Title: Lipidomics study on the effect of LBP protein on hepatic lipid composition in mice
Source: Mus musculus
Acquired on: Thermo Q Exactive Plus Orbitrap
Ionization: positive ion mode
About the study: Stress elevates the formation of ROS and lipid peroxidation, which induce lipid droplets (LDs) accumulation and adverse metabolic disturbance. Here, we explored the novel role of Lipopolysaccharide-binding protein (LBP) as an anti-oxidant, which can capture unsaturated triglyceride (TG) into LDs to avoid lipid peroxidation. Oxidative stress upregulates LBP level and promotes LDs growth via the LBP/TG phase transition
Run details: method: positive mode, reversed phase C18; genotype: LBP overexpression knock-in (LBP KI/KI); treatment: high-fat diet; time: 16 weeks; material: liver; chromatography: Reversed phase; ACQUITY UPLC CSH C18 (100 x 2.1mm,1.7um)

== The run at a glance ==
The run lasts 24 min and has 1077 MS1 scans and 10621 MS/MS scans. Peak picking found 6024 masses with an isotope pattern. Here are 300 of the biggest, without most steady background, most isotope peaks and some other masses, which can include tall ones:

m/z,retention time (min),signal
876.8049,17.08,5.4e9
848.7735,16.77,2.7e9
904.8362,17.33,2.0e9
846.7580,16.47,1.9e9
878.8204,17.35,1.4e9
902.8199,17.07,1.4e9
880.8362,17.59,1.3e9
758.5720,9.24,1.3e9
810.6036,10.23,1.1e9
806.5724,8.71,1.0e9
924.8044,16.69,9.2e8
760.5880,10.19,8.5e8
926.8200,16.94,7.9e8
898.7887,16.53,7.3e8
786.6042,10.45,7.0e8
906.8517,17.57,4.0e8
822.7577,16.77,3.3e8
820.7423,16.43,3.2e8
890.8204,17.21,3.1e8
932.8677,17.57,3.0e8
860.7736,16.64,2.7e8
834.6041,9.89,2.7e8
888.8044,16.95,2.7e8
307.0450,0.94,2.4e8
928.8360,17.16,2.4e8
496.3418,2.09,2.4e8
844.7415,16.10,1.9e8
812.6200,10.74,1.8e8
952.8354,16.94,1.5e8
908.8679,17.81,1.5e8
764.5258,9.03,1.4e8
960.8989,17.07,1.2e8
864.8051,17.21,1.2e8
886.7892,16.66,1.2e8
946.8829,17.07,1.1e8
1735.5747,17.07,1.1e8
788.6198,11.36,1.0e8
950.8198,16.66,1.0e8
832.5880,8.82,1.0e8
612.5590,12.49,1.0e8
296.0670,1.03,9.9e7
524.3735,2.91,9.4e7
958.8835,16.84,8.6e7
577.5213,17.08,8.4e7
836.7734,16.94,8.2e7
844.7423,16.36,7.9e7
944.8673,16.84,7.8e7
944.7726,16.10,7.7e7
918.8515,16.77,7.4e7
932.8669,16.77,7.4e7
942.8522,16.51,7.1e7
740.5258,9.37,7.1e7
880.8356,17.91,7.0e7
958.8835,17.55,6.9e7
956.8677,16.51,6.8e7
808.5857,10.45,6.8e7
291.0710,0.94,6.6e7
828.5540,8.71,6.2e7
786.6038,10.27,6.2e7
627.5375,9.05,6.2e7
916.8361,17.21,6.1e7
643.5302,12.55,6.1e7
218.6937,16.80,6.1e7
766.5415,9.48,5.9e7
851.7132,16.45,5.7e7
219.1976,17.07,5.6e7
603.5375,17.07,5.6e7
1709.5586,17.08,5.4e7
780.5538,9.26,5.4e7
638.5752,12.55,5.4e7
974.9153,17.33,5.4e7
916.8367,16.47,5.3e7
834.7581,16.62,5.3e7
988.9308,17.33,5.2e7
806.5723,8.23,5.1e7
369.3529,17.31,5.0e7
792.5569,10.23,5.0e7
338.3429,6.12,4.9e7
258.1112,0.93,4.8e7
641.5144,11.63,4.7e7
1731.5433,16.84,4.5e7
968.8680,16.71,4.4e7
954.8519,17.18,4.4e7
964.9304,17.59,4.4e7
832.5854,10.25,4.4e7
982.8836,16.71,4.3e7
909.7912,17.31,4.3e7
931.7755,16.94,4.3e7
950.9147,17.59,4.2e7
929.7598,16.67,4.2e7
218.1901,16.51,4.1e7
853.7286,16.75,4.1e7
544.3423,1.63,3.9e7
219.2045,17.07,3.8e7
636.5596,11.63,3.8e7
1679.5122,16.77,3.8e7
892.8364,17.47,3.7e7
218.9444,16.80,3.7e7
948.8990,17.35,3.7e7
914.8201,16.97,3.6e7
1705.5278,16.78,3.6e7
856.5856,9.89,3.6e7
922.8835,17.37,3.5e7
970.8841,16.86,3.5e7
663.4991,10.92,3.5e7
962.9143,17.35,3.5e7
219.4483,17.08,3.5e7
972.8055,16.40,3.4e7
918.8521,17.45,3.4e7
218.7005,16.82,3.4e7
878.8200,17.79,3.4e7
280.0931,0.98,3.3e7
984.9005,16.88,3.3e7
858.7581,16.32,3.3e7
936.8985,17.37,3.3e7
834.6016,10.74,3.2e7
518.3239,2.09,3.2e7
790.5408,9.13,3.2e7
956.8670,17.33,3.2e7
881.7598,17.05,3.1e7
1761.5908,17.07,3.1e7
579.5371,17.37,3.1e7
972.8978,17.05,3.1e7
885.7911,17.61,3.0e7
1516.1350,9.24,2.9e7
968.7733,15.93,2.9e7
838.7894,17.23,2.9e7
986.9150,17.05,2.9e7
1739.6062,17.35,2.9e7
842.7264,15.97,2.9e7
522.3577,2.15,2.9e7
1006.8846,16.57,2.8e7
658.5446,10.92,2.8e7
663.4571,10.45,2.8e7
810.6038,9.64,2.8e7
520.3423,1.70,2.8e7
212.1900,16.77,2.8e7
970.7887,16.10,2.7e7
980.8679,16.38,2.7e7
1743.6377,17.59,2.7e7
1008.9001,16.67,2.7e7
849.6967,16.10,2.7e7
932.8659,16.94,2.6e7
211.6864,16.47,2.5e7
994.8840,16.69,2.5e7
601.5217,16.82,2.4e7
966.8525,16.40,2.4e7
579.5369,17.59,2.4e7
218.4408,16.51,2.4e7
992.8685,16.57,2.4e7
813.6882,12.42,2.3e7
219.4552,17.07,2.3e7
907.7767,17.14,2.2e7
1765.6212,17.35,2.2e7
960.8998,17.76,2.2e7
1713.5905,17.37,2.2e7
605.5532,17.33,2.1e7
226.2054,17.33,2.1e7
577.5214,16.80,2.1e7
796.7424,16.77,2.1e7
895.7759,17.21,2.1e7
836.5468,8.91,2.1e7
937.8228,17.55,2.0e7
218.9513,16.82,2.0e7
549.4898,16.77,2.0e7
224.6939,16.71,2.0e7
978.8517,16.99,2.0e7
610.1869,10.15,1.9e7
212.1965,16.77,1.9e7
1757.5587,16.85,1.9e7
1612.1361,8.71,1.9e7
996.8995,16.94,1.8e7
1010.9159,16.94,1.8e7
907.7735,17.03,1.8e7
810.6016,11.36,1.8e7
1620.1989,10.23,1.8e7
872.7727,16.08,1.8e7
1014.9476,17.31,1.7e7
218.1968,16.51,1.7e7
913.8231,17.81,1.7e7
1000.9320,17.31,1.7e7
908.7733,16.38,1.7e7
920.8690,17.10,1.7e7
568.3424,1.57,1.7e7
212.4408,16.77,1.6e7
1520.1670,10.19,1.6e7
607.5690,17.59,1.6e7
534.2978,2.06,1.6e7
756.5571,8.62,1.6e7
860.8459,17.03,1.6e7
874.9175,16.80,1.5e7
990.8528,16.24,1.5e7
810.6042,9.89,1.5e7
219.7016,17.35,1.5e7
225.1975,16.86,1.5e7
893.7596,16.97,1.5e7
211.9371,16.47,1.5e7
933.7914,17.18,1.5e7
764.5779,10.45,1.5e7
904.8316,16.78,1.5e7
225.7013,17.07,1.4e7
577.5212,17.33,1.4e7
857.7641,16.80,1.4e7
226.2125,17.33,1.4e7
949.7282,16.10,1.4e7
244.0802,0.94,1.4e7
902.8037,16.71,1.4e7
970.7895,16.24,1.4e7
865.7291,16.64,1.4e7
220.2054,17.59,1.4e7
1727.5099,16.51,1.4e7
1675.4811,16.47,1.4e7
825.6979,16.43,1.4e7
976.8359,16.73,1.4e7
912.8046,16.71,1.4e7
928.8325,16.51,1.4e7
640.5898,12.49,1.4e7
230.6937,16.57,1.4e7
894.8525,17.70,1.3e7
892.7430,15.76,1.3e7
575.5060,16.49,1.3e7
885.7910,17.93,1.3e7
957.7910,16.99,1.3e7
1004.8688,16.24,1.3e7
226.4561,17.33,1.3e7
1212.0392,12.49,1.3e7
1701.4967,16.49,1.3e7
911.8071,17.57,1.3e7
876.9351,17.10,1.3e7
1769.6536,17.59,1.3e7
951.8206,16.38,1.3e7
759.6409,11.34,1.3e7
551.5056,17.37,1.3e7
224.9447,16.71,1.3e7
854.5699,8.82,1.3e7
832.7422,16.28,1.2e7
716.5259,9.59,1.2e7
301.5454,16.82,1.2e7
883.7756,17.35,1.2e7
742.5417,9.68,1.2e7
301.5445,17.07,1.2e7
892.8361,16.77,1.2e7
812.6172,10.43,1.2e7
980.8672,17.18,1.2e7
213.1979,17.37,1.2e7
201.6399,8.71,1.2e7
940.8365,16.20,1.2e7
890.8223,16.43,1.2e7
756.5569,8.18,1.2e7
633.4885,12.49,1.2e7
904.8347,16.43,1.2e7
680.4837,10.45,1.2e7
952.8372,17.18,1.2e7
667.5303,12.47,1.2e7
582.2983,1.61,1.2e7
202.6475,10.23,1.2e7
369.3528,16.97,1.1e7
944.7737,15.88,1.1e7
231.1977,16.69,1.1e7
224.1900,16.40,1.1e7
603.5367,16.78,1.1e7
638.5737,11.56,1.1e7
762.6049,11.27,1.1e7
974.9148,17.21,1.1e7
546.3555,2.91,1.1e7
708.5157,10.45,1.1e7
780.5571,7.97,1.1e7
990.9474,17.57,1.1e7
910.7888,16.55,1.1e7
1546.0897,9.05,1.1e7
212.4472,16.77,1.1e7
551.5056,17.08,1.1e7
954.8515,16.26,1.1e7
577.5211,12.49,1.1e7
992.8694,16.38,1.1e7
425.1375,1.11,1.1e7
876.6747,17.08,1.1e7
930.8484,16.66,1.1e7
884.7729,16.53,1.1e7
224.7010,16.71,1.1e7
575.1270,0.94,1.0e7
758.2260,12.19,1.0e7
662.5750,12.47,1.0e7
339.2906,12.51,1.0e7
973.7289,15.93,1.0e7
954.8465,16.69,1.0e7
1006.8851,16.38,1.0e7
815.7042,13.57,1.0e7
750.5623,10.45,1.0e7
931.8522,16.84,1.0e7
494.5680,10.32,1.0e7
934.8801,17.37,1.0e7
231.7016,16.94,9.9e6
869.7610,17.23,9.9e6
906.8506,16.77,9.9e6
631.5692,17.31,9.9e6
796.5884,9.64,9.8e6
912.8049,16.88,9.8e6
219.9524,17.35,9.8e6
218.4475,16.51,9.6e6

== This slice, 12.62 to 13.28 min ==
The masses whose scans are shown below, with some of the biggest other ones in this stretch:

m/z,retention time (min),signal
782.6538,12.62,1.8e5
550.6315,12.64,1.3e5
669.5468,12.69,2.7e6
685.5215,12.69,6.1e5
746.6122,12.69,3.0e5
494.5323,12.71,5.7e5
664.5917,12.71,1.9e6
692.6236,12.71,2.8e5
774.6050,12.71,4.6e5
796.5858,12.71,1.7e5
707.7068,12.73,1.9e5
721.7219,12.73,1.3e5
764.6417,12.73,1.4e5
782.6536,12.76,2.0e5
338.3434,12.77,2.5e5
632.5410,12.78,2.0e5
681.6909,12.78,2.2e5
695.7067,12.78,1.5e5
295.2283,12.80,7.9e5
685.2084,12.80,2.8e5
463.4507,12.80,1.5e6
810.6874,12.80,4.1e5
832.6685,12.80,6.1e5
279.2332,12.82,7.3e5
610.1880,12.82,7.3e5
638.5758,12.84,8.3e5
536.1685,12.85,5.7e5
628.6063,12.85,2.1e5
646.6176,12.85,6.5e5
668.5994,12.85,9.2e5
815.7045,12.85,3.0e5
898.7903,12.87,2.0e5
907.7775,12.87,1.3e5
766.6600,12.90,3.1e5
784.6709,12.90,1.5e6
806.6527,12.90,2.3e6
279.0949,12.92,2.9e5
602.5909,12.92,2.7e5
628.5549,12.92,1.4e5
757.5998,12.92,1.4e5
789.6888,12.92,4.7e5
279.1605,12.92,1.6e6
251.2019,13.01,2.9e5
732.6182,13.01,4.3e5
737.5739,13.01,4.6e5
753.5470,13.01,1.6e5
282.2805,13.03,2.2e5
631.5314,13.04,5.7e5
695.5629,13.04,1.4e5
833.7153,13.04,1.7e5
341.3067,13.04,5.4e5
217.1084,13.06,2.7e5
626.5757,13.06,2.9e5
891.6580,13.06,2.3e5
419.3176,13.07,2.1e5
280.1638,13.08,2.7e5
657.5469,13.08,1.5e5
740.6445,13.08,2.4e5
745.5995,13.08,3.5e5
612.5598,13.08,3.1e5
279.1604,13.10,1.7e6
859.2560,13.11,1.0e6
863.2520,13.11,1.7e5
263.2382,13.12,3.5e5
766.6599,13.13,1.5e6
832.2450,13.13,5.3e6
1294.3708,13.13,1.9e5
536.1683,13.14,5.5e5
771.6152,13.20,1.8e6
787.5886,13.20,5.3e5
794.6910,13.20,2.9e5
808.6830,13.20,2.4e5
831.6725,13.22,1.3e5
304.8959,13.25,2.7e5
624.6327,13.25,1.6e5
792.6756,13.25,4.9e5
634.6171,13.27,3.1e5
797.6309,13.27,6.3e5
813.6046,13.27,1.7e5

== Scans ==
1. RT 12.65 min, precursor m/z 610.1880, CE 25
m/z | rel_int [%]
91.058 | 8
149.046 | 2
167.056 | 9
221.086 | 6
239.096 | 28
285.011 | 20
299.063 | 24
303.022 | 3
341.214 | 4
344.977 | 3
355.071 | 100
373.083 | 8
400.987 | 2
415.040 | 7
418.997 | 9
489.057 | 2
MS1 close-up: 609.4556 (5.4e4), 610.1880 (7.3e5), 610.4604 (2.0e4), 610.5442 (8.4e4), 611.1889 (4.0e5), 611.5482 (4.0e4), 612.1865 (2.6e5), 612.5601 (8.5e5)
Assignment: Reads as siloxane background ion. (p = 0.95)

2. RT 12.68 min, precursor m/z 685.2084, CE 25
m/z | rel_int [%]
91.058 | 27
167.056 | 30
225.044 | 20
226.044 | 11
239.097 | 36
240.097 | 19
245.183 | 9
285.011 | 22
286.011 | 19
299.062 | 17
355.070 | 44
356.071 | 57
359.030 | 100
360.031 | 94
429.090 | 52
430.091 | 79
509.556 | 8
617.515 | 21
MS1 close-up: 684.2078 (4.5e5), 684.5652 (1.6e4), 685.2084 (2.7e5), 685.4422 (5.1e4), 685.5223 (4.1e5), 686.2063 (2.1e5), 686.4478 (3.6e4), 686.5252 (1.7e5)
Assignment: Reads as siloxane background ion. (p = 0.95) The spectrum may be mixed.

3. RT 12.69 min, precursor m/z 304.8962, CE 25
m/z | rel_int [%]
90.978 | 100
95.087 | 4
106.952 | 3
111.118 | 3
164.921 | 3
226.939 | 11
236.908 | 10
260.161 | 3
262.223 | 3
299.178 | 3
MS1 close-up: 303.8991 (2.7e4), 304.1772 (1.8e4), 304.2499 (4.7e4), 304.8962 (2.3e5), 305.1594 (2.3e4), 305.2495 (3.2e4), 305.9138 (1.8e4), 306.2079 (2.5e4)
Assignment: Reads as inorganic or metal-containing ion. A better scan would help confirm this. (p = 0.78)

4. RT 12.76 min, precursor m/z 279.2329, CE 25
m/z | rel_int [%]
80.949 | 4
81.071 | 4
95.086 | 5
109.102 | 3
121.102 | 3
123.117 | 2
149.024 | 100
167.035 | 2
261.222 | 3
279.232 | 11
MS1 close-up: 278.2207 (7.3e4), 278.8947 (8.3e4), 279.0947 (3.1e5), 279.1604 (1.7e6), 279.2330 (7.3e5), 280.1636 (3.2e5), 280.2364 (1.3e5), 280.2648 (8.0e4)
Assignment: The ion is C18H31O2+. Some main peaks are unassigned, so the spectrum may be mixed. The spectrum may be mixed.

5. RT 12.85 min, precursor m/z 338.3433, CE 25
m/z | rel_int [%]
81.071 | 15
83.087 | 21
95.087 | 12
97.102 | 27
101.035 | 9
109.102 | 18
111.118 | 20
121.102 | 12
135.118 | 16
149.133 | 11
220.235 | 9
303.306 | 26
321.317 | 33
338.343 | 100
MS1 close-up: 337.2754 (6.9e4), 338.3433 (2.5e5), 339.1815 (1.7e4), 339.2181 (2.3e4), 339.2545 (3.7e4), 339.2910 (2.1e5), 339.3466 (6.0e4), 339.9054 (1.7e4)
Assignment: The ion is C22H44NO+. (p = 1.00). Likely class: Fatty Acyls.
Peak assignments:
- 338.343 C22H44NO+ precursor
- 321.317 C22H41O+ (NH3 lost)
- 303.306 C22H39+ (H2O + NH3 lost)
- 149.133 C11H17+
- 135.118 C10H15+
- 111.118 C8H15+
- 109.102 C8H13+
- 97.102 C7H13+
- 95.087 C7H11+
- 83.087 C6H11+
- 81.071 C6H9+

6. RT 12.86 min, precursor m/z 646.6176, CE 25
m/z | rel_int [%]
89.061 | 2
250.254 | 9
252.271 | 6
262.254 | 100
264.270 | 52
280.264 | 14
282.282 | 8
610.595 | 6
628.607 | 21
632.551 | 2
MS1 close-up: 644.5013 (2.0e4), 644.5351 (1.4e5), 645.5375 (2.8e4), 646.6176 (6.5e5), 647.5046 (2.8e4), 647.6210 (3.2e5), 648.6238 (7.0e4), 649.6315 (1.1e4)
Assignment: [M+H]+ of Cer 42:3;O2, C42H79NO3 (rule-based lipid annotation).
Peak assignments:
- 628.607 C42H78NO2+ (H2O lost)
- 610.595 C42H76NO+ (2 H2O lost)
- 282.282 C18H36NO+
- 252.271 C17H34N+
- 250.254 C17H32N+

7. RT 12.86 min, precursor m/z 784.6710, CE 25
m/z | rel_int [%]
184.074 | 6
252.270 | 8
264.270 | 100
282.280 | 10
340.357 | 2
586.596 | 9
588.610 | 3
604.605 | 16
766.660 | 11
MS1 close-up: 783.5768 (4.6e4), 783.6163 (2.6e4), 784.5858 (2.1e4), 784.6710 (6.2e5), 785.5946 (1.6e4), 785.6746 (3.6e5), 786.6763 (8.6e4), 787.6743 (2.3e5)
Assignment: The fragments point to hexosylceramide: HexCer 18:1;O2/22:0, C46H89NO8, [M+H]+.
Peak assignments:
- 766.660 C46H88NO7+ (H2O lost)
- 586.596 C40H76NO+ (C6H14O7 lost)

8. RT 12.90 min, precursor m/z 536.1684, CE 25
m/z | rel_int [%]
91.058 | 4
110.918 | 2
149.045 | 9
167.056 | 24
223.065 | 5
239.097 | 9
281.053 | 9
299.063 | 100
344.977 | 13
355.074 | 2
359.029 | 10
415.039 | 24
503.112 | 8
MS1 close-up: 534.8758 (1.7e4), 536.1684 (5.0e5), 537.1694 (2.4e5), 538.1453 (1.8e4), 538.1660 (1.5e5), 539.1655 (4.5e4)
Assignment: Reads as siloxane background ion. (p = 0.95)

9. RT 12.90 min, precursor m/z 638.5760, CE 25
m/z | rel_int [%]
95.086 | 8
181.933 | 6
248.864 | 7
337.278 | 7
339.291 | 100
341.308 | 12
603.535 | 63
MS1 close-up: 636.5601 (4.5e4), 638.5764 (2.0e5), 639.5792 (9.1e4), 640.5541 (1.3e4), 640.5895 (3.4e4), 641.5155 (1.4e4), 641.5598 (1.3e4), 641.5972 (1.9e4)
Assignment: The ion is C39H76NO5+.

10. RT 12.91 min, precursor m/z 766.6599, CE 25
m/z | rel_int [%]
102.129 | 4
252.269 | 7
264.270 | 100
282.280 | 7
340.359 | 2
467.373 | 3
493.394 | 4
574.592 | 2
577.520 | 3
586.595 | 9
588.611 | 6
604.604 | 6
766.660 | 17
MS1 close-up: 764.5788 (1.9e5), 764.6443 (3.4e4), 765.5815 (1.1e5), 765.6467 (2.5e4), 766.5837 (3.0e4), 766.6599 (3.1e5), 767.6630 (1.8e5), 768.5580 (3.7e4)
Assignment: Appears at about the same time as scan 7, and the two masses fit one molecule, C46H89NO8, as [M+H]+ there and [M+H-H2O]+ here. That would make the ion C46H88NO7+.

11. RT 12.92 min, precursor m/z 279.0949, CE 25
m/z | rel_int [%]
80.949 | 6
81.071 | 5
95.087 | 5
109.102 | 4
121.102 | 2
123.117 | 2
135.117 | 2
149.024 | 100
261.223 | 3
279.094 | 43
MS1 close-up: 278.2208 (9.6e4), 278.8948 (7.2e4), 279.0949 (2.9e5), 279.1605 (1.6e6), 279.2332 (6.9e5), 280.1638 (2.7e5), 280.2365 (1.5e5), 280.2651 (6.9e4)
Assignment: The ion is C18H16OP+. Some main peaks are unassigned, so the spectrum may be mixed. The spectrum may be mixed.

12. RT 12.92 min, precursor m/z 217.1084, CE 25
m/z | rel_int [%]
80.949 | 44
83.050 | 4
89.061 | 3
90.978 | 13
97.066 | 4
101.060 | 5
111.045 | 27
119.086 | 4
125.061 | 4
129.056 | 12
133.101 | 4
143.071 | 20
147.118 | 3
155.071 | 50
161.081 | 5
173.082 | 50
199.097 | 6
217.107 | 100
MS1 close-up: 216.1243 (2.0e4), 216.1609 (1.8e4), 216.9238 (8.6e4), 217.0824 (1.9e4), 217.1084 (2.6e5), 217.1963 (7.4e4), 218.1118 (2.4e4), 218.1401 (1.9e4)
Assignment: Low-mass fragments fit 147.118 C11H15+, 129.056 C6H9O3+, 125.061 C7H9O2+, 111.045 C6H7O2+, 101.060 C5H9O2+, 97.066 C6H9O+, 89.061 C4H9O2+, 83.050 C5H7O+.

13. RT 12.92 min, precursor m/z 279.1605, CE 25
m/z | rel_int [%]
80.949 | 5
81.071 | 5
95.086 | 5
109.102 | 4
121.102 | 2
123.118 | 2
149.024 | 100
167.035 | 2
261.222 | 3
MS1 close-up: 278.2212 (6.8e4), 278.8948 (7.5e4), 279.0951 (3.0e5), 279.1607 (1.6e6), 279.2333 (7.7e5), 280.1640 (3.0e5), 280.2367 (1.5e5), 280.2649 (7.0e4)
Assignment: Likely formula C16H22O4 ([M+H]+, ion C16H23O4+). (p = 0.95). Likely class: Benzene and substituted derivatives.
Peak assignments:
- 149.024 C8H5O3+ (C8H18O lost)
- 95.086 C7H11+ (C9H12O4 lost)
- 81.071 C6H9+ (C10H14O4 lost)

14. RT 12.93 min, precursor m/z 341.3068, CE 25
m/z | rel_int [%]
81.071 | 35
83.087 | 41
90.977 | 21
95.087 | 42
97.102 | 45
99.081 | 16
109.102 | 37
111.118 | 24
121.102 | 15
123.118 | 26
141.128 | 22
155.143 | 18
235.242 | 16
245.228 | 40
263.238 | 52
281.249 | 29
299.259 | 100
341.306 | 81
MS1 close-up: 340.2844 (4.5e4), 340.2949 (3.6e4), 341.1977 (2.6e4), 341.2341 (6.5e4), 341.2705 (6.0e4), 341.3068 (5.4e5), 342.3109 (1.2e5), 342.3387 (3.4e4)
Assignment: Likely formula C21H40O3 ([M+H]+, ion C21H41O3+). (p = 0.82).
Peak assignments:
- 341.306 C21H41O3+ precursor
- 245.228 C18H29+
- 155.143 C10H19O+ (C11H22O2 lost)
- 141.128 C9H17O+
- 123.118 C9H15+
- 111.118 C8H15+
- 109.102 C8H13+
- 99.081 C6H11O+
- 97.102 C7H13+
- 95.087 C7H11+
- 83.087 C6H11+
- 81.071 C6H9+

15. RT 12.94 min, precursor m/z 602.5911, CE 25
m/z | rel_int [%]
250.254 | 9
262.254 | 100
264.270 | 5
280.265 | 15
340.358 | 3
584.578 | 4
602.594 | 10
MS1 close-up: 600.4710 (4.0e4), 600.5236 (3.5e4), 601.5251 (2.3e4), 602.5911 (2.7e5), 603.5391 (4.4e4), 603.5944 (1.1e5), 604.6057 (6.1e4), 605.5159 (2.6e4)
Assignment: The ion is C40H76NO2+.

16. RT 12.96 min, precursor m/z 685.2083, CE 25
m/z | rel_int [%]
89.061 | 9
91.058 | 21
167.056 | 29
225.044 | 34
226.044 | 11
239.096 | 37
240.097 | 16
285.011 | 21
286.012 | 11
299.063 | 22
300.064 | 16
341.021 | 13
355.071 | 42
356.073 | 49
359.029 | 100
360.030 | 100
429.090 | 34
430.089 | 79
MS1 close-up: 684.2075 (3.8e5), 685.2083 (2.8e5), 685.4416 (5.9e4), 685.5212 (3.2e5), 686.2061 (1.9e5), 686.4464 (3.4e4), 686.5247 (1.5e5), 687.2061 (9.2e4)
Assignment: Reads as siloxane background ion. (p = 0.95) The spectrum may be mixed.

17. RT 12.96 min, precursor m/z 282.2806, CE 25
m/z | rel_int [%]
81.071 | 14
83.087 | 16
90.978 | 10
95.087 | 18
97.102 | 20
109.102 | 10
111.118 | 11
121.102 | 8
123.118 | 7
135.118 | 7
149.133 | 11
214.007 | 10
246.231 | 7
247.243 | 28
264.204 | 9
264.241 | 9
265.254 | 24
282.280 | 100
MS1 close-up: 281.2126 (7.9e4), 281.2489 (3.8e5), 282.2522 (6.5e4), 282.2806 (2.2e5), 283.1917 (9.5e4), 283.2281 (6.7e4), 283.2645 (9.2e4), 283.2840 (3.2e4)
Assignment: The ion is C18H36NO+. (p = 1.00). Likely class: Fatty Acyls.
Peak assignments:
- 282.280 C18H36NO+ precursor
- 265.254 C18H33O+ (NH3 lost)
- 149.133 C11H17+
- 135.118 C10H15+
- 123.118 C9H15+ (C9H21NO lost)
- 111.118 C8H15+ (C10H21NO lost)
- 109.102 C8H13+ (C10H23NO lost)
- 97.102 C7H13+ (C11H23NO lost)
- 95.087 C7H11+ (C11H25NO lost)
- 83.087 C6H11+ (C12H25NO lost)
- 81.071 C6H9+

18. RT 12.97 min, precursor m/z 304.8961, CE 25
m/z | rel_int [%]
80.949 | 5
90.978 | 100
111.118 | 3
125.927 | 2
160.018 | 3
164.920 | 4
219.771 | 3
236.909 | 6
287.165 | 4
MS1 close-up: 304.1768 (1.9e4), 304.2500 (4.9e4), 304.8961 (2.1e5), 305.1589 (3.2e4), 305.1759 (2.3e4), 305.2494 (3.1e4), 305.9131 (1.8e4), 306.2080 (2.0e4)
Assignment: Reads as inorganic or metal-containing ion. A better scan would help confirm this. (p = 0.78)

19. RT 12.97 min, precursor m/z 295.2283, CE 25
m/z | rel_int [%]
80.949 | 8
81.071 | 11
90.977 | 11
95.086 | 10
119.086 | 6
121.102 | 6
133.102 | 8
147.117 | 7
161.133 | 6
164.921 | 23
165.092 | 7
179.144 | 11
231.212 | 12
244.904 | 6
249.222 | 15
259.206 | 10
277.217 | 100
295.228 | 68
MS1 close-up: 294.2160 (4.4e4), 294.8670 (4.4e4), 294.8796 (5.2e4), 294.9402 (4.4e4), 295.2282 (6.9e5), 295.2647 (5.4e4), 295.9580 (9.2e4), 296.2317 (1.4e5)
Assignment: The ion is C18H31O3+.

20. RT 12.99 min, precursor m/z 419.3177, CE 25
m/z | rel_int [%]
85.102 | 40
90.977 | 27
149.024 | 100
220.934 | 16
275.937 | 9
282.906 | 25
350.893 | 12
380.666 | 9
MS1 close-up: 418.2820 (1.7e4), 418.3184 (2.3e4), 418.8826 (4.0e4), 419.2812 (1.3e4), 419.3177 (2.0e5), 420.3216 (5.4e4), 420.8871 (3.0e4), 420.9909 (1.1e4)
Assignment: Formula candidates: C26H43O4+ 0.72. Top candidate: [M+H]+ of C26H42O4. If C26H43O4+: peaks explained: 149.024 C8H5O3+, 85.102 C6H13+.

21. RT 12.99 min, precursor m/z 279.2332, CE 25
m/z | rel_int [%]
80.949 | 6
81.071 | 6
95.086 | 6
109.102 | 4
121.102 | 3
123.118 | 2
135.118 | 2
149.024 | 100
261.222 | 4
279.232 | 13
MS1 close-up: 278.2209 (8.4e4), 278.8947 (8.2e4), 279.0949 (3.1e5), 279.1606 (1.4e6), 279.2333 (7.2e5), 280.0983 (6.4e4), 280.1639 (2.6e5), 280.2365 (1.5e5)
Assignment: The ion is C18H31O2+. May be an in-source fragment. Some main peaks are unassigned, so the spectrum may be mixed. The spectrum may be mixed.

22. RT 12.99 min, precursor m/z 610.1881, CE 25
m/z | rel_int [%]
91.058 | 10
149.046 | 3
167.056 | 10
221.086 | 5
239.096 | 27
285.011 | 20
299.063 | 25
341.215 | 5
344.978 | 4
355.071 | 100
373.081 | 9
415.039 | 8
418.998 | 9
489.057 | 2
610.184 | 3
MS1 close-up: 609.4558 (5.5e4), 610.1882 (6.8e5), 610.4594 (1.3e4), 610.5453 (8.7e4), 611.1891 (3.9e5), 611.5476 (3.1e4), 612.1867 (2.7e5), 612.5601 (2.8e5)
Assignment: Reads as siloxane background ion. (p = 0.95)

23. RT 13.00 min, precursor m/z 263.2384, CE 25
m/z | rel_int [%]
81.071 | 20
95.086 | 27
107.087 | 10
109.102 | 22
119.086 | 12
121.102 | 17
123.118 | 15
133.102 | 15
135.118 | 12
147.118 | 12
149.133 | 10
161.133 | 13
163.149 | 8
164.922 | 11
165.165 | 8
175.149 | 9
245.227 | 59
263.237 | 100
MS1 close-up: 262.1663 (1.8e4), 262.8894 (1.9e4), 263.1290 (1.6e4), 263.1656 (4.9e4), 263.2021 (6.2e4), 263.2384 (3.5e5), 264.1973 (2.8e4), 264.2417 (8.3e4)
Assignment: Formula candidates: C18H31O+ 0.95. If C18H31O+: assigned ions: 245.227 C18H29+, 165.165 C12H21+, 163.149 C12H19+, 161.133 C12H17+, 149.133 C11H17+, 147.118 C11H15+, 135.118 C10H15+, 133.102 C10H13+, 123.118 C9H15+, 119.086 C9H11+, 109.102 C8H13+, 107.087 C8H11+, 95.086 C7H11+, 81.071 C6H9+.

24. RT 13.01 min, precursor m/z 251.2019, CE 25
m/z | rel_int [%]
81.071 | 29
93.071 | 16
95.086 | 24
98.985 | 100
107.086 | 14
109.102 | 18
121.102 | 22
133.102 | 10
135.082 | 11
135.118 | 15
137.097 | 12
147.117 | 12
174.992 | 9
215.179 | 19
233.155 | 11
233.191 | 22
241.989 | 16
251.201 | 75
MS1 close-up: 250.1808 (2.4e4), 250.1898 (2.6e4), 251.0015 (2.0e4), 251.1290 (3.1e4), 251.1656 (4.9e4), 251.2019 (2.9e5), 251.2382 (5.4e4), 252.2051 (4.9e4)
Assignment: The ion is C16H27O2+. (p = 1.00).
Peak assignments:
- 251.201 C16H27O2+ precursor
- 147.117 C11H15+ (C5H12O2 lost)
- 137.097 C9H13O+ (C7H14O lost)
- 135.118 C10H15+ (C6H12O2 lost)
- 135.082 C9H11O+ (C7H16O lost)
- 133.102 C10H13+ (C6H14O2 lost)
- 109.102 C8H13+ (C8H14O2 lost)
- 107.086 C8H11+ (C8H16O2 lost)
- 95.086 C7H11+ (C9H16O2 lost)
- 93.071 C7H9+ (C9H18O2 lost)
- 81.071 C6H9+ (C10H18O2 lost)

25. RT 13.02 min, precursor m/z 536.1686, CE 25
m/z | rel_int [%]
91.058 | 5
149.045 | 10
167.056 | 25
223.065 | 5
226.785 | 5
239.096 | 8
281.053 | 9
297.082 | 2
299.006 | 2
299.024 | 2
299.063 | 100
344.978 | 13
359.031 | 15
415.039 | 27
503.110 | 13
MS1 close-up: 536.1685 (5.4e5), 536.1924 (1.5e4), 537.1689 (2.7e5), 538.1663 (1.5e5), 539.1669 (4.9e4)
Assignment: Reads as siloxane background ion. (p = 0.95)

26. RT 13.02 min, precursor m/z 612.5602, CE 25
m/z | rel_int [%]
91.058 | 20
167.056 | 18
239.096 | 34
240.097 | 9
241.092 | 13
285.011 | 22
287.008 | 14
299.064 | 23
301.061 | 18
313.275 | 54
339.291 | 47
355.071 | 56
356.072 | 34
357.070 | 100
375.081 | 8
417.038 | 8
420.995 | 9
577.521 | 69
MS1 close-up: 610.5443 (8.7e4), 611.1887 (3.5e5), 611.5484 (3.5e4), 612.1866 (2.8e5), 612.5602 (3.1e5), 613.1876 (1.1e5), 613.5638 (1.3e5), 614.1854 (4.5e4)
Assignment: The ion is C37H74NO5+. Some main peaks are unassigned, so the spectrum may be mixed.

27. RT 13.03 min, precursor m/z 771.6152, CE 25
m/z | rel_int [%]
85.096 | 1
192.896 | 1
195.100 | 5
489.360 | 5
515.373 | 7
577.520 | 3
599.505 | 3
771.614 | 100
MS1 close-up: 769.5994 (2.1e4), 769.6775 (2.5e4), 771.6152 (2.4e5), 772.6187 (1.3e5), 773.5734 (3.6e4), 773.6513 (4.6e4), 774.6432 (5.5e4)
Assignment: Tentative composition C46H84NaO7+.
Peak assignments:
- 771.614 C46H84NaO7+ precursor
- 599.505 C37H68NaO4+ (C9H16O3 lost)
- 577.520 C35H70NaO4+ (C11H14O3 lost)
- 515.373 C30H52NaO5+

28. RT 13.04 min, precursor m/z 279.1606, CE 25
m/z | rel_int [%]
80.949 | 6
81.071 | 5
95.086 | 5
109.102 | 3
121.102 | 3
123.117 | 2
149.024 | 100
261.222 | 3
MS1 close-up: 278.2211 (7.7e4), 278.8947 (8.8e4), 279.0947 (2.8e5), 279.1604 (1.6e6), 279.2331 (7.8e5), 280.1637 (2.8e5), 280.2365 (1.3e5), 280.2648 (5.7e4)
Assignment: Likely formula C16H22O4 ([M+H]+, ion C16H23O4+). (p = 0.95). Likely class: Benzene and substituted derivatives.
Peak assignments:
- 149.024 C8H5O3+ (C8H18O lost)
- 95.086 C7H11+ (C9H12O4 lost)
- 81.071 C6H9+ (C10H14O4 lost)

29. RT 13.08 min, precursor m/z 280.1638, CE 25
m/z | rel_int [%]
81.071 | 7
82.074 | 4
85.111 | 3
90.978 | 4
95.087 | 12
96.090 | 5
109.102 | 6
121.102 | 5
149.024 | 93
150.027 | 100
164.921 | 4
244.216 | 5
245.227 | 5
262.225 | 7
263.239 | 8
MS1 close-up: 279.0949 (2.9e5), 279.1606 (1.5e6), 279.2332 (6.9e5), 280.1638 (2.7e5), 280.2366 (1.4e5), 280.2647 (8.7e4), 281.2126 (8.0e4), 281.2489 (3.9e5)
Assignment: The ion is C16H23O4+. (p = 0.98) Likely class: Benzene and substituted derivatives. The selected precursor is its M+1 isotope peak. The spectrum may be mixed.

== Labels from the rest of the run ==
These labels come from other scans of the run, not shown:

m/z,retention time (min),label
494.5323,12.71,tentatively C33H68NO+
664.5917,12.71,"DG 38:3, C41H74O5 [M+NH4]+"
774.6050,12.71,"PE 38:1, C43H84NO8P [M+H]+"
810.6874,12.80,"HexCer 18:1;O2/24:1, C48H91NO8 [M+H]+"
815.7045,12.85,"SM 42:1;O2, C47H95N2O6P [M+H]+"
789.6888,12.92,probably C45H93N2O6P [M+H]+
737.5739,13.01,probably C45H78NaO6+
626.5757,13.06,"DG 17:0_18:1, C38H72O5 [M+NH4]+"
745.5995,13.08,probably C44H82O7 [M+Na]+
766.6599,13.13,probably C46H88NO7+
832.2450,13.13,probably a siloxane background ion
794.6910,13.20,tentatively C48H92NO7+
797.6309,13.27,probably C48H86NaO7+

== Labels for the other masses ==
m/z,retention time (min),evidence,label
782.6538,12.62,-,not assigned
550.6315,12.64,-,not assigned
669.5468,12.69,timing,probably [M+Na]+ of the molecule that gives 664.5917 (DG 38:3)
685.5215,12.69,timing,probably [M+K]+ of the molecule that gives 664.5917 (DG 38:3)
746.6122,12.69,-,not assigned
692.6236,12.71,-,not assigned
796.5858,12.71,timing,probably [M+Na]+ of the molecule that gives 774.6050 (PE 38:1)
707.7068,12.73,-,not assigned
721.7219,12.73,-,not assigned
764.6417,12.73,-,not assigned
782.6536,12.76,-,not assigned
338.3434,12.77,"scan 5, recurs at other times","C22H44NO+ (perhaps background, or a peak's tail)"
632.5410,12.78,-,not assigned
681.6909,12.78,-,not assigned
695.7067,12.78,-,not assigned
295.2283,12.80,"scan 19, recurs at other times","probably C18H31O3+ (perhaps background, or a peak's tail)"
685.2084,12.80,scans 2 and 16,probably a siloxane background ion
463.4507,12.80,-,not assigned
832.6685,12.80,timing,probably [M+Na]+ of the molecule that gives 810.6874 (HexCer 18:1;O2/24:1)
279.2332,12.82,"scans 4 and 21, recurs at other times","probably C18H31O2+ (the spectrum may be mixed) (perhaps background, or a peak's tail)"
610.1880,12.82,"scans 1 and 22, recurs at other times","probably a siloxane background ion (perhaps background, or a peak's tail)"
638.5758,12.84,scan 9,probably C39H76NO5+
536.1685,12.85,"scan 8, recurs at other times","probably a siloxane background ion (perhaps background, or a peak's tail)"
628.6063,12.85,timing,probably [M+H-H2O]+ of the molecule that gives 646.6176 (Cer 42:3;O2)
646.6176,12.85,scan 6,"Cer 42:3;O2, C42H79NO3 [M+H]+"
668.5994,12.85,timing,probably [M+Na]+ of the molecule that gives 646.6176 (Cer 42:3;O2)
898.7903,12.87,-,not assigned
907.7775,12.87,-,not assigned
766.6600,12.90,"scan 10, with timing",probably [M+H-H2O]+ of the molecule that gives 784.6709 (HexCer 18:1;O2/22:0)
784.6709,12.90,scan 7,"HexCer 18:1;O2/22:0, C46H89NO8 [M+H]+"
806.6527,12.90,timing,probably [M+Na]+ of the molecule that gives 784.6709 (HexCer 18:1;O2/22:0)
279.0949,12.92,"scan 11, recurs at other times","probably C18H16OP+ (the spectrum may be mixed) (perhaps background, or a peak's tail)"
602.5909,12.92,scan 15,probably C40H76NO2+
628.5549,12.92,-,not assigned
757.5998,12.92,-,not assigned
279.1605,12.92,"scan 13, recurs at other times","probably C16H22O4 [M+H]+ (perhaps background, or a peak's tail)"
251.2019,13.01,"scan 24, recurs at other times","C16H27O2+ (perhaps background, or a peak's tail)"
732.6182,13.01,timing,probably [M+NH4]+ of the molecule that gives 737.5739 (C45H78O6)
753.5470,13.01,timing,probably [M+K]+ of the molecule that gives 737.5739 (C45H78O6)
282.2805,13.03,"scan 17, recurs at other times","C18H36NO+ (perhaps background, or a peak's tail)"
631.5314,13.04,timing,probably [M+Na]+ of the molecule that gives 626.5757 (DG 17:0_18:1)
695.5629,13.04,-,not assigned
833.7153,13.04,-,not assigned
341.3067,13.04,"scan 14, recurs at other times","probably C21H40O3 [M+H]+ (perhaps background, or a peak's tail)"
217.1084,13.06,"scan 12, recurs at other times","not assigned (perhaps background, or a peak's tail)"
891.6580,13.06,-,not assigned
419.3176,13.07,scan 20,not assigned
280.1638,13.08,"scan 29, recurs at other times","perhaps an isotope peak of C16H23O4+ (perhaps background, or a peak's tail)"
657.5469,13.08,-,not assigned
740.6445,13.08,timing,probably [M+NH4]+ of the molecule that gives 745.5995 (C44H82O7)
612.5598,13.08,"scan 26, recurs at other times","probably C37H74NO5+ (the spectrum may be mixed) (perhaps background, or a peak's tail)"
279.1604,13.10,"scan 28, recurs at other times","probably C16H22O4 [M+H]+ (perhaps background, or a peak's tail)"
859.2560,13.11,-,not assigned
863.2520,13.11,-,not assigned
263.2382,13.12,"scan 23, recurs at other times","not assigned (perhaps background, or a peak's tail)"
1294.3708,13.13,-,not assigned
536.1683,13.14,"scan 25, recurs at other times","probably a siloxane background ion (perhaps background, or a peak's tail)"
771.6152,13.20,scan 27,tentatively C46H84NaO7+
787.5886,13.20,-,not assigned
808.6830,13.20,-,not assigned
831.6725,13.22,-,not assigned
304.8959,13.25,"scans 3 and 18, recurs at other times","probably an inorganic or metal-containing ion (perhaps background, or a peak's tail)"
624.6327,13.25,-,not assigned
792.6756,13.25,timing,probably [M+NH4]+ of the molecule that gives 797.6309 (C48H86O7)
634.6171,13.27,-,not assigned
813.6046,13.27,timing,probably [M+K]+ of the molecule that gives 797.6309 (C48H86O7)

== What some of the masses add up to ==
- At 12.71 min, 3 masses probably come from one molecule, DG 38:3 (C41H74O5): 664.5917 [M+NH4]+, 669.5468 [M+Na]+ and 685.5215 [M+K]+.
- At 12.71 min, 2 masses probably come from one molecule, PE 38:1 (C43H84NO8P): 774.6050 [M+H]+ and 796.5858 [M+Na]+.
- At 12.80 min, 2 masses probably come from one molecule, HexCer 18:1;O2/24:1 (C48H91NO8): 810.6874 [M+H]+ and 832.6685 [M+Na]+.
- At 12.85 min, 3 masses probably come from one molecule, Cer 42:3;O2 (C42H79NO3): 646.6176 [M+H]+, 668.5994 [M+Na]+ and 628.6063 [M+H-H2O]+.
- At 12.90 min, 3 masses probably come from one molecule, HexCer 18:1;O2/22:0 (C46H89NO8): 784.6709 [M+H]+, 806.6527 [M+Na]+ and 766.6600 [M+H-H2O]+.
- At 13.01 min, 3 masses probably come from one molecule, C45H78O6: 737.5739 [M+Na]+, 732.6182 [M+NH4]+ and 753.5470 [M+K]+.
- At 13.06 min, 2 masses probably come from one molecule, DG 17:0_18:1 (C38H72O5): 626.5757 [M+NH4]+ and 631.5314 [M+Na]+.
- At 13.08 min, 2 masses probably come from one molecule, C44H82O7: 745.5995 [M+Na]+ and 740.6445 [M+NH4]+.
- At 13.27 min, 3 masses probably come from one molecule, C48H86O7: 797.6309 [M+Na]+, 792.6756 [M+NH4]+ and 813.6046 [M+K]+.